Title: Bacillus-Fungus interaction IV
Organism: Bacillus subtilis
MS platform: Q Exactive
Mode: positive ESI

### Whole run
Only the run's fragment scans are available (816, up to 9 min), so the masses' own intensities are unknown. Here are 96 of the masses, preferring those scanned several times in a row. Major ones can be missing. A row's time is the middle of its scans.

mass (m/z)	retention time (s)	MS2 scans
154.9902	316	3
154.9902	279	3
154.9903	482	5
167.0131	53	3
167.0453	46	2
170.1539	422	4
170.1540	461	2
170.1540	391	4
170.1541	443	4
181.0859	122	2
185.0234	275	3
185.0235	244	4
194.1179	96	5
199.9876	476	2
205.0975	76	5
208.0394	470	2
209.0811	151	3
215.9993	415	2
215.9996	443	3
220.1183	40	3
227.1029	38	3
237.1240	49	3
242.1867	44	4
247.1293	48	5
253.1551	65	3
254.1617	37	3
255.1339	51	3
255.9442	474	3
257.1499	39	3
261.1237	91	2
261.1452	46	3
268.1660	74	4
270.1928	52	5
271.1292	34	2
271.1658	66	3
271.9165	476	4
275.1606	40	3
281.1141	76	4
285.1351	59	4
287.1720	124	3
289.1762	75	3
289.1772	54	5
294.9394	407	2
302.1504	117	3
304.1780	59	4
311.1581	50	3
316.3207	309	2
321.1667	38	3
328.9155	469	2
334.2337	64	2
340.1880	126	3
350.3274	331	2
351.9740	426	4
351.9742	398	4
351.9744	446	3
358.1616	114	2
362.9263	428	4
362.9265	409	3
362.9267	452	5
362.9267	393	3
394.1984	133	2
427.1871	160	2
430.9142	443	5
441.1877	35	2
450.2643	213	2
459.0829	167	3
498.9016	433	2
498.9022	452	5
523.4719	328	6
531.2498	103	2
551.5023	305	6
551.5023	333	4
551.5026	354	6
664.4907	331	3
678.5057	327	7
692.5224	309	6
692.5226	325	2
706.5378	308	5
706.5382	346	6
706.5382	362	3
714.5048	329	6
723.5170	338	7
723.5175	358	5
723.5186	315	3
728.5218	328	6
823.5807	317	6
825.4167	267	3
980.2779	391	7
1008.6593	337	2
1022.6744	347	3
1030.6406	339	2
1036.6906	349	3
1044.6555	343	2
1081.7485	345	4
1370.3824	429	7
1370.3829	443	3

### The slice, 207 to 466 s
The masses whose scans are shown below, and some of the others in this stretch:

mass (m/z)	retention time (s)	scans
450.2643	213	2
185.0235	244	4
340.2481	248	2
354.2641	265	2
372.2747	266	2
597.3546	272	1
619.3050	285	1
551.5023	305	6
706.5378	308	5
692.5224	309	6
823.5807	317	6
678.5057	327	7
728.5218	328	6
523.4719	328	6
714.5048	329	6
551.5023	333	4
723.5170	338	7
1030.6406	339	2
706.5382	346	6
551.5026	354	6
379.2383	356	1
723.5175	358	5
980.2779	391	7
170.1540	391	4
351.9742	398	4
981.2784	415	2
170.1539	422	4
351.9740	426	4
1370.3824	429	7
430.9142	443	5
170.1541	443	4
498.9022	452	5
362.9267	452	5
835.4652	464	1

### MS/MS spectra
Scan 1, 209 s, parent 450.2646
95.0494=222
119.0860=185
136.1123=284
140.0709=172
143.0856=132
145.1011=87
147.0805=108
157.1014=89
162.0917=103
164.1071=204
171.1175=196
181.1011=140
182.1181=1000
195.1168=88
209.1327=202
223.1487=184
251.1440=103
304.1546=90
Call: The ion is C28H36NO4+.
Annotated peaks:
95.0494: C6H7O+
119.0860: C9H11+
136.1123: C9H14N+
140.0709: C7H10NO2+
143.0856: C11H11+
145.1011: C11H13+
147.0805: C10H11O+
157.1014: C12H13+
162.0917: C10H12NO+
164.1071: C10H14NO+
171.1175: C13H15+
181.1011: C14H13+
182.1181: C10H16NO2+
195.1168: C15H15+
209.1327: C16H17+
223.1487: C17H19+
251.1440: C18H19O+
304.1546: C17H22NO4+

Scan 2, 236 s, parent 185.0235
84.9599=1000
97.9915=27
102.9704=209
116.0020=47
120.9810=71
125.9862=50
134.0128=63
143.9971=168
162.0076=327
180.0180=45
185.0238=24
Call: Reads as calcium adduct ion (CaC5H9N2O3+).

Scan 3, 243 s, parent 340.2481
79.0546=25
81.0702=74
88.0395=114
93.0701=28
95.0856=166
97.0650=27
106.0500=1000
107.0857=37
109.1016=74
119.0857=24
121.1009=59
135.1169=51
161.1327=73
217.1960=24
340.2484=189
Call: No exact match. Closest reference: FA 18:2 amide of serine ([M+H]+ 368.2795), shifted by -28.0313 (-C2H4). Formula C19H33NO4, [M+H]+. Reads as C2H4 fewer (chain two carbons shorter). The formula is firmer than the structure.
Annotated peaks:
79.0546: C6H7+
81.0702: C6H9+
88.0395: C3H6NO2+
93.0701: C7H9+
95.0856: C7H11+
97.0650: C6H9O+
106.0500: C3H8NO3+
107.0857: C8H11+
109.1016: C8H13+
119.0857: C9H11+
121.1009: C9H13+
135.1169: C10H15+
161.1327: C12H17+
217.1960: C16H25+
340.2484: precursor

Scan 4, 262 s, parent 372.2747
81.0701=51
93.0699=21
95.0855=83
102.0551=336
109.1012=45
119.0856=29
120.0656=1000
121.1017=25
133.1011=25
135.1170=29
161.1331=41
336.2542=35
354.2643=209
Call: Ion C20H38NO5+, likely [M+H]+ of C20H37NO5; structure open. Class: Carboxylic acids and derivatives.
Annotated peaks:
81.0701: C6H9+
95.0855: C7H11+
102.0551: C4H8NO2+
109.1012: C8H13+
120.0656: C4H10NO3+
161.1331: C12H17+
354.2643: C20H36NO4+ loss of H2O
Ranked candidates for C20H37NO5 [M+H]+:
CCCCCCCCC(=O)CCCCCCC(=O)NC(C(=O)O)C(C)O (in silico) (5%)
something else (95%)

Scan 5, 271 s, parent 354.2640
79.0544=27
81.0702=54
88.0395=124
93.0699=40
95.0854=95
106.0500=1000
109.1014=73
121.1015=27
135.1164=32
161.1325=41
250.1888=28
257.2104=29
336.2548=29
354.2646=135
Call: Comes out with scan 4, and together they fit one molecule, C20H37NO5, as [M+H]+ there and [M+H-H2O]+ here. That would make the ion C20H36NO4+.
Annotated peaks:
79.0544: C6H7+
81.0702: C6H9+
88.0395: C3H6NO2+
93.0699: C7H9+
95.0854: C7H11+
106.0500: C3H8NO3+
109.1014: C8H13+
336.2548: C20H34NO3+ loss of H2O
354.2646: precursor

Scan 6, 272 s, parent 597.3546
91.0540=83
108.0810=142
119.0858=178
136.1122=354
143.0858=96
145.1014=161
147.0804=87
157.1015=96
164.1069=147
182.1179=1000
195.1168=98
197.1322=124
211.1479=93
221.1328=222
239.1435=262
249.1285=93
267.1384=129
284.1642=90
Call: Ion formula probably C34H49N2O7+.
Annotated peaks:
91.0540: C7H7+
108.0810: C7H10N+
119.0858: C9H11+
136.1122: C9H14N+
143.0858: C11H11+
145.1014: C11H13+
147.0804: C10H11O+
157.1015: C12H13+
164.1069: C10H14NO+
182.1179: C10H16NO2+
195.1168: C15H15+
197.1322: C15H17+
211.1479: C16H19+
221.1328: C17H17+
239.1435: C17H19O+
249.1285: C18H17O+
267.1384: C18H19O2+
284.1642: C18H22NO2+

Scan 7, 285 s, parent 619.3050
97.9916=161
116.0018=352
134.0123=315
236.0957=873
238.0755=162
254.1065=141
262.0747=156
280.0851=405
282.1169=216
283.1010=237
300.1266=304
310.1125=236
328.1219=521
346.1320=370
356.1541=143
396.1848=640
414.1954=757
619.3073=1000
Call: Candidate ion formulas, none certain: C33H48O9P+ 0.63. The first would be C33H47O9P as [M+H]+. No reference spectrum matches.

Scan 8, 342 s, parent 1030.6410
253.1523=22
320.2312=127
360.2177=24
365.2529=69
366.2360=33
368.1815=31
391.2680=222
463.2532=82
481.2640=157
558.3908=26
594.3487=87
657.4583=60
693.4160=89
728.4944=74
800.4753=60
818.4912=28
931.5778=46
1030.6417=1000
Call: Level 3: related to the [M+Na]+ ion of Surfactin B, CC(C)CCCCCCCCC1CC(=O)NC(CCC(=O)O)C(=O)NC(CC(C)C)C(=O)NC(CC(C)C)C(=O)NC(C(C)C)C(=O)NC(CC(=O)O)C(=O)NC(CC(C)C)C(=O)NC(CC(C)C)C(=O)O1, with -CH2 (-14.0157 Da). Ion C51H89N7NaO13+, neutral C51H89N7O13. Reads as one CH2 fewer (demethylated form or lower homolog).

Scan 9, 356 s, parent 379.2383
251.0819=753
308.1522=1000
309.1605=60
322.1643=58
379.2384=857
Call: [M+H]+ of C24H30N2O2; best candidate, uncertain: 1,4-bis(pentylamino)anthracene-9,10-dione, CCCCCNc1ccc(NCCCCC)c2c1C(=O)c1ccccc1C2=O. Class: Anthracenes.
Annotated peaks:
251.0819: C15H11N2O2+
308.1522: C19H20N2O2+•
309.1605: C19H21N2O2+ loss of C5H10
379.2384: precursor
Ranked candidates for C24H30N2O2 [M+H]+:
1,4-bis(pentylamino)anthracene-9,10-dione, CCCCCNc1ccc(NCCCCC)c2c1C(=O)c1ccccc1C2=O (50%)
1,4-bis(3-methylbutylamino)anthracene-9,10-dione, CC(C)CCNc1ccc(NCCC(C)C)c2c1C(=O)c1ccccc1C2=O (10%)
something else (40%)

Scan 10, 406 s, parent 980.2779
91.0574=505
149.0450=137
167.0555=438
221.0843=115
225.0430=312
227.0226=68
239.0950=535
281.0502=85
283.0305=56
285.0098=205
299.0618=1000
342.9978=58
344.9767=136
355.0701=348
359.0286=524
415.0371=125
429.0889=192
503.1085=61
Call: Likely siloxane background ion.

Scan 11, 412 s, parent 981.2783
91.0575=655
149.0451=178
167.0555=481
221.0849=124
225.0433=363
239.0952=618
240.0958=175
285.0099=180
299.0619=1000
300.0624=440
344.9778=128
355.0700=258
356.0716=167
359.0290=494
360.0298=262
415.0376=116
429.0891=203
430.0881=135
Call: Likely siloxane background ion.

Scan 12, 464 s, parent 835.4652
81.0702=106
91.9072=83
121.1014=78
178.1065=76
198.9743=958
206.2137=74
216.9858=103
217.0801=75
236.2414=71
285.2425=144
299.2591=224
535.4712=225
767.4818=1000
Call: By mass alone: 121.1014 C9H13+, 81.0702 C6H9+. No formula scored well. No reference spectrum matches.

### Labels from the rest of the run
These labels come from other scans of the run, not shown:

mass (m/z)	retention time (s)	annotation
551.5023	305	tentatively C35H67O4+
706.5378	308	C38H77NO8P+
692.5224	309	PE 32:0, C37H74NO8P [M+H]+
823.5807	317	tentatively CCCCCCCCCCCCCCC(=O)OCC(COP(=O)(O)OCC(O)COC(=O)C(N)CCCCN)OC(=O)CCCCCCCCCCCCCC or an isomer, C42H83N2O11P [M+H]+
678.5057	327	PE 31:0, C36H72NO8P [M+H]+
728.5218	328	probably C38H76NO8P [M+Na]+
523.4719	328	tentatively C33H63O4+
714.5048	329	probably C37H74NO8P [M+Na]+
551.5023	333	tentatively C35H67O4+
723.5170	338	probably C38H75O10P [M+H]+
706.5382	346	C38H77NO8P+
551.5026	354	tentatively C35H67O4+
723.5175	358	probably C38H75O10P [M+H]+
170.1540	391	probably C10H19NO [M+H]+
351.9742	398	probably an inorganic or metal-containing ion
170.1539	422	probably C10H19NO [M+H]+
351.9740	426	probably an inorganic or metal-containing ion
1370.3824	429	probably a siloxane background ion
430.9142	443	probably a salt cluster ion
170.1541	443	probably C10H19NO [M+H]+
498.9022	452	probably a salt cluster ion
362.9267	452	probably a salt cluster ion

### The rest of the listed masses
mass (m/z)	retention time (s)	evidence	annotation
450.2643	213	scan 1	C28H36NO4+
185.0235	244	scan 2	probably a calcium adduct ion
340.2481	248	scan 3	probably C19H33NO4 [M+H]+
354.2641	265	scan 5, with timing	probably [M+H-H2O]+ of the molecule that gives 372.2747 (C20H37NO5)
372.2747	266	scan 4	probably C20H37NO5 [M+H]+
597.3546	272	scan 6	tentatively C34H49N2O7+
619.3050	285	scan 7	no label
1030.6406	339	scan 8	probably C51H89N7O13 [M+Na]+
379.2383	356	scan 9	tentatively 1,4-bis(pentylamino)anthracene-9,10-dione, C24H30N2O2 [M+H]+, usually a lab contaminant
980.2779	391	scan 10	probably a siloxane background ion
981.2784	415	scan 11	probably a siloxane background ion
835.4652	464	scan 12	no label

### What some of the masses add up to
- At 266 s, 2 masses probably come from one molecule, C20H37NO5: 372.2747 [M+H]+ and 354.2641 [M+H-H2O]+.